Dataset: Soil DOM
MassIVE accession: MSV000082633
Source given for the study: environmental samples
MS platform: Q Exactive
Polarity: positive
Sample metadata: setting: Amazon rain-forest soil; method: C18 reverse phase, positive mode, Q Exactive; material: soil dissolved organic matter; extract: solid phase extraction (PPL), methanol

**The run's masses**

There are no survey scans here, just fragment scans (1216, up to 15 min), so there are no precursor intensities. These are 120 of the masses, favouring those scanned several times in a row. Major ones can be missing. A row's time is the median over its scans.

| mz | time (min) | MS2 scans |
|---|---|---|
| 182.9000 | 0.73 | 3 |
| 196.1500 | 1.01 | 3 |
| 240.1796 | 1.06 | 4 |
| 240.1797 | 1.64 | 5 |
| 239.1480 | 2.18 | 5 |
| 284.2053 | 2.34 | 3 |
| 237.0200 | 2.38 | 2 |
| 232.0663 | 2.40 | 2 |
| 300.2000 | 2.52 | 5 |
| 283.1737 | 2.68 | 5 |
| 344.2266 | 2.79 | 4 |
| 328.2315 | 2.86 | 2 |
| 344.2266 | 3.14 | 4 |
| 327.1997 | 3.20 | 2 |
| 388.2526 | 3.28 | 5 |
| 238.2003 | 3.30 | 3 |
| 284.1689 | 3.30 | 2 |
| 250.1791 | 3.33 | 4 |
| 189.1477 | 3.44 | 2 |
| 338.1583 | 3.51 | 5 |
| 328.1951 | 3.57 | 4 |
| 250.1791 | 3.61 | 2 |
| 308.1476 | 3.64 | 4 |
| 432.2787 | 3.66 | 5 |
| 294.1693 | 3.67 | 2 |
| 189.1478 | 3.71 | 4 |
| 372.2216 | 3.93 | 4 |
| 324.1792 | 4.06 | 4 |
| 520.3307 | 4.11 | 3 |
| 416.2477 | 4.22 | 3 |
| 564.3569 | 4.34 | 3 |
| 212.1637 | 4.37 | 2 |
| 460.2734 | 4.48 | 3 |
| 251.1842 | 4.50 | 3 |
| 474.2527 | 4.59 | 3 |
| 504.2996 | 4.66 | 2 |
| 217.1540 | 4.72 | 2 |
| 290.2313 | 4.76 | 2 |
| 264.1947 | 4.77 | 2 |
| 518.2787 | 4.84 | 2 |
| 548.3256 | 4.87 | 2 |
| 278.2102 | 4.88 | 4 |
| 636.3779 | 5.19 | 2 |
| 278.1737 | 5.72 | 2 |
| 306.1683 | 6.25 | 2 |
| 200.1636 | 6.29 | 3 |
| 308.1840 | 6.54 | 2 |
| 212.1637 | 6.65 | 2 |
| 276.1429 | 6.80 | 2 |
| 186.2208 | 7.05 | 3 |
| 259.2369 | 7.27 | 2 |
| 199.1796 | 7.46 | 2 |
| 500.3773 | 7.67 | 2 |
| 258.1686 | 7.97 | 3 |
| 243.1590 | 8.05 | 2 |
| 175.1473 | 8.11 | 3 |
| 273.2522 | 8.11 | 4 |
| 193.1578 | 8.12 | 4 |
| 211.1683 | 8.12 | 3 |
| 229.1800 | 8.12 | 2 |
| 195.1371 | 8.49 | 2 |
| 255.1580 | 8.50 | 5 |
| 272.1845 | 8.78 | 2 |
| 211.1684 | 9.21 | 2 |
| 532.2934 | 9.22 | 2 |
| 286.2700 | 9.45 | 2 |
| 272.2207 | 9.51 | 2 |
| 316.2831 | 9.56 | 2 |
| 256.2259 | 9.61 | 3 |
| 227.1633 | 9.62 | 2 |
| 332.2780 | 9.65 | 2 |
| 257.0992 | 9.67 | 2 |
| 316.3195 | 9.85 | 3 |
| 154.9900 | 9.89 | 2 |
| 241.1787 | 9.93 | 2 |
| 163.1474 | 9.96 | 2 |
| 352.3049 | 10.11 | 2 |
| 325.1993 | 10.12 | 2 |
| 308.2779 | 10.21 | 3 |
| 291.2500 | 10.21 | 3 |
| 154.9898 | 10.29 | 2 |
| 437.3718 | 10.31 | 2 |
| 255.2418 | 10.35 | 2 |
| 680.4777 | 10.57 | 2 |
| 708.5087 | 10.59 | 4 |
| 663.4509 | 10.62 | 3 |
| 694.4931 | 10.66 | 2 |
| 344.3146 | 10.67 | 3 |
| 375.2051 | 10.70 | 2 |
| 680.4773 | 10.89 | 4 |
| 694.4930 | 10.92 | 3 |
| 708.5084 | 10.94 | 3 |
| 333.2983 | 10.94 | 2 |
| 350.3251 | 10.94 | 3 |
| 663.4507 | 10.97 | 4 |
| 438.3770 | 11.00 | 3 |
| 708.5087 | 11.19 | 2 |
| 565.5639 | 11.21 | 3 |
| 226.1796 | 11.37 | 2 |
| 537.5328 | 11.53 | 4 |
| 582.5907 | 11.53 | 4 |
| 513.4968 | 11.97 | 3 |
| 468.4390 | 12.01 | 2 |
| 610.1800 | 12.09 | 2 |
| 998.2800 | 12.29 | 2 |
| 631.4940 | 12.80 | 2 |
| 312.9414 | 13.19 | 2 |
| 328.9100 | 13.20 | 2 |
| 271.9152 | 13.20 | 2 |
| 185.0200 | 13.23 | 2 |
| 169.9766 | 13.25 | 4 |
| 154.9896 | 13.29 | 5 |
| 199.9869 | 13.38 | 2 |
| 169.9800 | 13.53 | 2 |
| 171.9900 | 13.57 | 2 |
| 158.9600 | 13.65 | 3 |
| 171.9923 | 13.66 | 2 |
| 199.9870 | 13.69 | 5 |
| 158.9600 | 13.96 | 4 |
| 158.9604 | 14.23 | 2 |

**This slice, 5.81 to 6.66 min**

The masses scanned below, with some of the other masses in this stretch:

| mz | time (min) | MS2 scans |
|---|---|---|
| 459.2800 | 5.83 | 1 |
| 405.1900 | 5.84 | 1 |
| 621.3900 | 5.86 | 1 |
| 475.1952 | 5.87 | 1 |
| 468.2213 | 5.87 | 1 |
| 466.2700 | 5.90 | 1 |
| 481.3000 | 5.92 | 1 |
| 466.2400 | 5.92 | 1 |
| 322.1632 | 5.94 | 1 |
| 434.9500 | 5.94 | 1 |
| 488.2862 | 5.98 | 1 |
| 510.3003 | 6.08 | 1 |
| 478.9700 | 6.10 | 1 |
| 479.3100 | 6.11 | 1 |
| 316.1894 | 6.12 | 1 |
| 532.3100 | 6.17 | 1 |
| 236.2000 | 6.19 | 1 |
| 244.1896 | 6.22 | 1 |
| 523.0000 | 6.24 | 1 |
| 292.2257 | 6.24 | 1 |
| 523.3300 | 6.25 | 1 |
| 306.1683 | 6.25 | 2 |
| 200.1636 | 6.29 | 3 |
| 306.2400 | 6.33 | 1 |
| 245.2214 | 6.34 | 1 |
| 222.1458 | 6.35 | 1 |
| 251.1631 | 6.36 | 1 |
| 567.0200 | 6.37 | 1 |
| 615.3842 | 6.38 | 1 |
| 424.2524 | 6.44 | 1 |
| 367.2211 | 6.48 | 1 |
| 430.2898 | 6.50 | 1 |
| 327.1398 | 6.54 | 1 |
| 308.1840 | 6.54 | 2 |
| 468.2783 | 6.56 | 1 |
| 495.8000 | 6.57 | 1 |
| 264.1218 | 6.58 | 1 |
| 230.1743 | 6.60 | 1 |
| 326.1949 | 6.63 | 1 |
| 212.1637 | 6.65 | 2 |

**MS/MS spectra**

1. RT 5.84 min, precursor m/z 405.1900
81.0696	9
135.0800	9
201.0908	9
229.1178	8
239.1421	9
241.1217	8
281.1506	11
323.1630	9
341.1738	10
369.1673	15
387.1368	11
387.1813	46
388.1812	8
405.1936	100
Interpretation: Precursor loses CH2O2 + H2O to 341.1738. Fragments with one fitting formula: 135.0800 C9H11O+, 81.0696 C6H9+. Ranked ion formulas (unconfirmed): C20H26FN4O4+ 0.72. Top candidate: [M+H]+ of C20H25FN4O4. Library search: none.

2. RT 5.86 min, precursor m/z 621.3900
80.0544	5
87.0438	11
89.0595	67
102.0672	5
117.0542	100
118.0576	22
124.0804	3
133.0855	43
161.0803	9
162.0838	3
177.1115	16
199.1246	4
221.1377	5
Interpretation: Fragments with one fitting formula: 161.0803 C7H13O4+, 133.0855 C6H13O3+, 117.0542 C5H9O3+, 89.0595 C4H9O2+, 87.0438 C4H7O2+. Possible markers: 133.0855 (polyethylene glycol unit), 89.0595 (polyethylene glycol unit). Formula: undetermined. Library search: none.

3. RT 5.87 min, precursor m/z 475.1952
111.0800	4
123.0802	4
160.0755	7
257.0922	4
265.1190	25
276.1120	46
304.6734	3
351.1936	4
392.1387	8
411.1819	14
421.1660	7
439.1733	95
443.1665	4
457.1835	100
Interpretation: Precursor loses H2O to 457.1835, 2 H2O to 439.1733. C26H27N4O5+; most likely C26H26N4O5 as [M+H]+. No structure assigned.

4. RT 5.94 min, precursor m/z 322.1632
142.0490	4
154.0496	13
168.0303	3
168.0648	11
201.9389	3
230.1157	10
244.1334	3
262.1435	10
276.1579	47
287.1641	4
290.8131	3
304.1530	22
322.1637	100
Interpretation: C17H24NO5+; most likely C17H23NO5 as [M+H]+. No structure assigned.

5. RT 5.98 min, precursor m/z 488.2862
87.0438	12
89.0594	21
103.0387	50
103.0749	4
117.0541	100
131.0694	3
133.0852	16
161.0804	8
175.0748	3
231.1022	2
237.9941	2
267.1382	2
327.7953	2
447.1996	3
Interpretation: Fragments with one fitting formula: 133.0852 C6H13O3+, 117.0541 C5H9O3+, 103.0387 C4H7O3+, 89.0594 C4H9O2+, 87.0438 C4H7O2+. Possible markers: 133.0852 (polyethylene glycol unit), 89.0594 (polyethylene glycol unit). Formula: undetermined. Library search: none.

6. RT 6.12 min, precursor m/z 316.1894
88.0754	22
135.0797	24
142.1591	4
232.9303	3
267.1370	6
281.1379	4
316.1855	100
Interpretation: Fragments with one fitting formula: 135.0797 C9H11O+, 88.0754 C4H10NO+. Ranked ion formulas (unconfirmed): C19H26NO3+ 0.63. Top candidate: [M+H]+ of C19H25NO3. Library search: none.

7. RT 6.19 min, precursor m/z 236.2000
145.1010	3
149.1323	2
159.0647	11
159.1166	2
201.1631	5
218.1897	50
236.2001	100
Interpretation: C15H26NO+; most likely C15H25NO as [M+H]+. No structure assigned.

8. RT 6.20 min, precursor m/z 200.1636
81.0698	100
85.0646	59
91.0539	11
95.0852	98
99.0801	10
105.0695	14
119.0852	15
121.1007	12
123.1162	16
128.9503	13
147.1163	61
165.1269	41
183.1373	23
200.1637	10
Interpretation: Ion formula C11H22NO2+; adduct and structure open.

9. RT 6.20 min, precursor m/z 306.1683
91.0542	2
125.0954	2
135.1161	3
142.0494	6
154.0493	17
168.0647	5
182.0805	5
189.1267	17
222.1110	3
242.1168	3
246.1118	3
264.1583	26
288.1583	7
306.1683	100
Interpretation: C17H24NO4+; most likely C17H23NO4 as [M+H]+. No structure assigned.

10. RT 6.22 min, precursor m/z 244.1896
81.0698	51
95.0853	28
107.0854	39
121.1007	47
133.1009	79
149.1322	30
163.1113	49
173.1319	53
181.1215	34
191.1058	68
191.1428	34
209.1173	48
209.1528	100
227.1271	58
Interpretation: C13H26NO3+; most likely C13H22O3 as [M+NH4]+. No structure assigned.
Ranked candidates for C13H22O3 [M+NH4]+:
tridecane-2,7,12-trione, CC(=O)CCCCC(=O)CCCCC(C)=O 14%
other 86%

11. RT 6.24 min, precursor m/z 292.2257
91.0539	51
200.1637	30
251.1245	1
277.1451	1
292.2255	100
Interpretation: Fragment formulas: 200.1637 C11H22NO2+, 91.0539 C7H7+. C18H30NO2+; most likely C18H29NO2 as [M+H]+. No structure assigned.

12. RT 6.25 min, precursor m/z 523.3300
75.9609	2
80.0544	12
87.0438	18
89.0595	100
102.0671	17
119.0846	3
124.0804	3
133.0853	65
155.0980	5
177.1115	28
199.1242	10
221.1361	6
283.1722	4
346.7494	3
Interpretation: Fragments with one fitting formula: 133.0853 C6H13O3+, 89.0595 C4H9O2+, 87.0438 C4H7O2+. Possible markers: 133.0853 (polyethylene glycol unit), 89.0595 (polyethylene glycol unit). Formula: undetermined. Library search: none.

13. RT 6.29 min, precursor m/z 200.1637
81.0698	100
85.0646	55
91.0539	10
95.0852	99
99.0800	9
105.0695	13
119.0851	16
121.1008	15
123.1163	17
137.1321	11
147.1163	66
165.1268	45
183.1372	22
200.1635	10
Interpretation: Peaks explained: 183.1372 C11H19O2+, 165.1268 C11H17O+, 147.1163 C11H15+, 95.0852 C7H11+, 85.0646 C5H9O+, 81.0698 C6H9+. Ion formula C11H22NO2+; adduct and structure open.

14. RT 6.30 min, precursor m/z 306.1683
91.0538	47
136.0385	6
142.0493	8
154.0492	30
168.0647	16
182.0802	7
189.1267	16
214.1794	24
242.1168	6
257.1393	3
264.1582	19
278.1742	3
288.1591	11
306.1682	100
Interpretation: Tentative composition C17H24NO4+.

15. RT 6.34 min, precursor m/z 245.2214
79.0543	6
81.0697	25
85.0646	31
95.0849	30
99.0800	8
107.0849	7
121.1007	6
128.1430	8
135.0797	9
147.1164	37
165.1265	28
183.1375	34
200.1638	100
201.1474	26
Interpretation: Precursor loses C2H7N to 200.1638. Fragments with one fitting formula: 128.1430 C8H18N+, 99.0800 C6H11O+, 95.0849 C7H11+, 85.0646 C5H9O+. Ranked ion formulas (unconfirmed): C13H29N2O2+ 0.08. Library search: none.

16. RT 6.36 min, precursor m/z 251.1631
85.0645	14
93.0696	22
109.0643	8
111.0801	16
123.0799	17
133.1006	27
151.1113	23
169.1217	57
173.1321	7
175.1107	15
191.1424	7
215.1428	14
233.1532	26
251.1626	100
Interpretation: Assigned ions: 233.1532 C15H21O2+, 169.1217 C10H17O2+, 151.1113 C10H15O+, 133.1006 C10H13+. Ion formula C15H23O3+; adduct and structure open.

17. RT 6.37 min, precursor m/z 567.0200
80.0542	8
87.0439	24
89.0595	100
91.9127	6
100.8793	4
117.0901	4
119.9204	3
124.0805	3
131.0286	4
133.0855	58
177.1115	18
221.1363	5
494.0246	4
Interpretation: Fragments with one fitting formula: 133.0855 C6H13O3+, 89.0595 C4H9O2+, 87.0439 C4H7O2+. Possible markers: 133.0855 (polyethylene glycol unit), 89.0595 (polyethylene glycol unit). Formula: undetermined. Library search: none.

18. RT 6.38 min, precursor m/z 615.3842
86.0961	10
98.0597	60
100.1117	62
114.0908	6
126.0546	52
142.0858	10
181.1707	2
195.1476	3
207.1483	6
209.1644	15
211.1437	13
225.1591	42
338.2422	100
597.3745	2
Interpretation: Tentative composition C32H51N6O6+.

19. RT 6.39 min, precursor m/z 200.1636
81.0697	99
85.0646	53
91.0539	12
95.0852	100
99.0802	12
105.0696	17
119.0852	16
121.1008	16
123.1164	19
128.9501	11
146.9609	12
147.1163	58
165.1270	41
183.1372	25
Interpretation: Ion formula C11H22NO2+; adduct and structure open.

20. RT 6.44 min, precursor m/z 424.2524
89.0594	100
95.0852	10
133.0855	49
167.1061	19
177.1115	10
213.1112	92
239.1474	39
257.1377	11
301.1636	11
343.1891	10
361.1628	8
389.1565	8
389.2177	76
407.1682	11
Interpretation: Peaks explained: 239.1474 C10H23O6+, 213.1112 C11H17O4+, 167.1061 C10H15O2+, 133.0855 C6H13O3+, 95.0852 C7H11+, 89.0594 C4H9O2+. C19H38NO9+; most likely C19H34O9 as [M+NH4]+. No structure assigned.

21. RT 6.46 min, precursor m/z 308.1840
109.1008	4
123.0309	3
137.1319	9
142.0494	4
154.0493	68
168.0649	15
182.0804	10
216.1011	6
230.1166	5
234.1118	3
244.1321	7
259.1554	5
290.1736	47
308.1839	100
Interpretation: Assigned ions: 290.1736 C17H24NO3+, 182.0804 C9H12NO3+, 168.0649 C8H10NO3+, 154.0493 C7H8NO3+. C17H26NO4+; most likely C17H25NO4 as [M+H]+. No structure assigned.

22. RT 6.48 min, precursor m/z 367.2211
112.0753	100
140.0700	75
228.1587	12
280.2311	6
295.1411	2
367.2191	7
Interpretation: Fragments: 228.1587 C12H22NO3+, 140.0700 C7H10NO2+, 112.0753 C6H10NO+. Level 4: C19H31N2O5+.

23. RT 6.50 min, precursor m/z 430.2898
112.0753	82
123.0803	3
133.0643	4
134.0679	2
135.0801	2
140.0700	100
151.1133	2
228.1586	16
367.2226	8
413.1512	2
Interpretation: Fragments with one fitting formula: 140.0700 C7H10NO2+, 112.0753 C6H10NO+. Ranked ion formulas (unconfirmed): C21H40N3O6+ 0.49. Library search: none.

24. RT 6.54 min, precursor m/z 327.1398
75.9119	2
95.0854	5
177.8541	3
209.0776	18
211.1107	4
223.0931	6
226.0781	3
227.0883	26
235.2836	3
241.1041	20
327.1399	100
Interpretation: C14H24NaO7+; most likely C14H24O7 as [M+Na]+. No structure assigned.

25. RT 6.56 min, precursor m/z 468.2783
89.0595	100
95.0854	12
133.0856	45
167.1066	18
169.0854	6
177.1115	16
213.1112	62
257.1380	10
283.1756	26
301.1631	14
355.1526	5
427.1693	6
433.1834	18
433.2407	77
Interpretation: C21H42NO10+; most likely C21H38O10 as [M+NH4]+. No structure assigned.

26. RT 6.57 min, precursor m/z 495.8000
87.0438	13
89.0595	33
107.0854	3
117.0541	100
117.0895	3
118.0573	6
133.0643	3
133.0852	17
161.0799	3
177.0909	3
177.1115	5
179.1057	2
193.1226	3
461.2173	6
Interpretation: Fragments with one fitting formula: 133.0852 C6H13O3+, 117.0541 C5H9O3+, 89.0595 C4H9O2+, 87.0438 C4H7O2+. Possible markers: 133.0852 (polyethylene glycol unit), 89.0595 (polyethylene glycol unit). Formula: undetermined. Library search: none.

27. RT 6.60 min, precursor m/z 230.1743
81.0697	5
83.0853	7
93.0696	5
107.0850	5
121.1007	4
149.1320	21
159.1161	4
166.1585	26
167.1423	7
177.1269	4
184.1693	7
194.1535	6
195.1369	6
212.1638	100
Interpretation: C12H24NO3+; most likely C12H23NO3 as [M+H]+. No structure assigned. Likely class: Fatty Acyls.
Ranked candidates for C12H23NO3 [M+H]+:
12-amino-12-oxododecanoic acid, NC(=O)CCCCCCCCCCC(=O)O (in silico) 21%
other 79%

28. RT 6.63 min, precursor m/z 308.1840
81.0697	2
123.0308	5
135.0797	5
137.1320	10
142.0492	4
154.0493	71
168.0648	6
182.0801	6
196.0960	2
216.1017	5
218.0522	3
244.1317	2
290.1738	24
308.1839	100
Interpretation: Fragments: 290.1738 C17H24NO3+, 182.0801 C9H12NO3+, 168.0648 C8H10NO3+, 154.0493 C7H8NO3+, 137.1320 C10H17+, 135.0797 C9H11O+. Ion formula C17H26NO4+; adduct and structure open.

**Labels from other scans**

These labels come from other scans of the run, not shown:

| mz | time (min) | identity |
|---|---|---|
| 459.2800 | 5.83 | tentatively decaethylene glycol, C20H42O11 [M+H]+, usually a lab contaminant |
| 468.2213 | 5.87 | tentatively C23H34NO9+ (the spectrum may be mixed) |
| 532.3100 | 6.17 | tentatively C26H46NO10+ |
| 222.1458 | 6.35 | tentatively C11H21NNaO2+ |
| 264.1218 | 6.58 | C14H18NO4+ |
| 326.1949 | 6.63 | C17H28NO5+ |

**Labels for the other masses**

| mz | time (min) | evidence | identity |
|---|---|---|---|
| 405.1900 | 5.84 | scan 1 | no label |
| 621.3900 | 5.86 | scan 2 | no label |
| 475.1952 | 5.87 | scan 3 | probably C26H26N4O5 [M+H]+ |
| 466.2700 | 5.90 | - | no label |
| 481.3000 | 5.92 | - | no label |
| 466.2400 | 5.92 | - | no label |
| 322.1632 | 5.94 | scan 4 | probably C17H23NO5 [M+H]+ |
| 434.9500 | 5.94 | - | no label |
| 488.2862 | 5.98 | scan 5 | no label |
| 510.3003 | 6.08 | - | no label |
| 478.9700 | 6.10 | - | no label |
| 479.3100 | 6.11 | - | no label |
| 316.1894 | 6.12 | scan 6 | no label |
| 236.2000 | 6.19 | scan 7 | probably C15H25NO [M+H]+ |
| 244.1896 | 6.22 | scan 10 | probably C13H22O3 [M+NH4]+ |
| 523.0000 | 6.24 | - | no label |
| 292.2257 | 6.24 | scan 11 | probably C18H29NO2 [M+H]+ |
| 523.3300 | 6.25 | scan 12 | no label |
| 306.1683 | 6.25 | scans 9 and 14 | probably C17H23NO4 [M+H]+ |
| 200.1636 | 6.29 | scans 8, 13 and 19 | C11H22NO2+ |
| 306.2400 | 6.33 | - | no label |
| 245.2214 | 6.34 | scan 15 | no label |
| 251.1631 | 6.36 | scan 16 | C15H23O3+ |
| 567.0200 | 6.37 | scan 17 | no label |
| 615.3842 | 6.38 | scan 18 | tentatively C32H51N6O6+ |
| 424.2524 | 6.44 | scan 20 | probably C19H34O9 [M+NH4]+ |
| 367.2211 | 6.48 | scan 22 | C19H31N2O5+ |
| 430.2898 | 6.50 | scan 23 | no label |
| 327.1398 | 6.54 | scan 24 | probably C14H24O7 [M+Na]+ |
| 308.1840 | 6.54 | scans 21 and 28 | probably C17H25NO4 [M+H]+ |
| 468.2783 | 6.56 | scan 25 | probably C21H38O10 [M+NH4]+ |
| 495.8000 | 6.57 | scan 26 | no label |
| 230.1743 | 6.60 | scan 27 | probably C12H23NO3 [M+H]+ |
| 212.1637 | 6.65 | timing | probably [M+H-H2O]+ of the molecule that gives 230.1743 (C12H23NO3) |

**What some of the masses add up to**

- At 6.60 min, 2 masses probably come from one molecule, C12H23NO3: 230.1743 [M+H]+ and 212.1637 [M+H-H2O]+.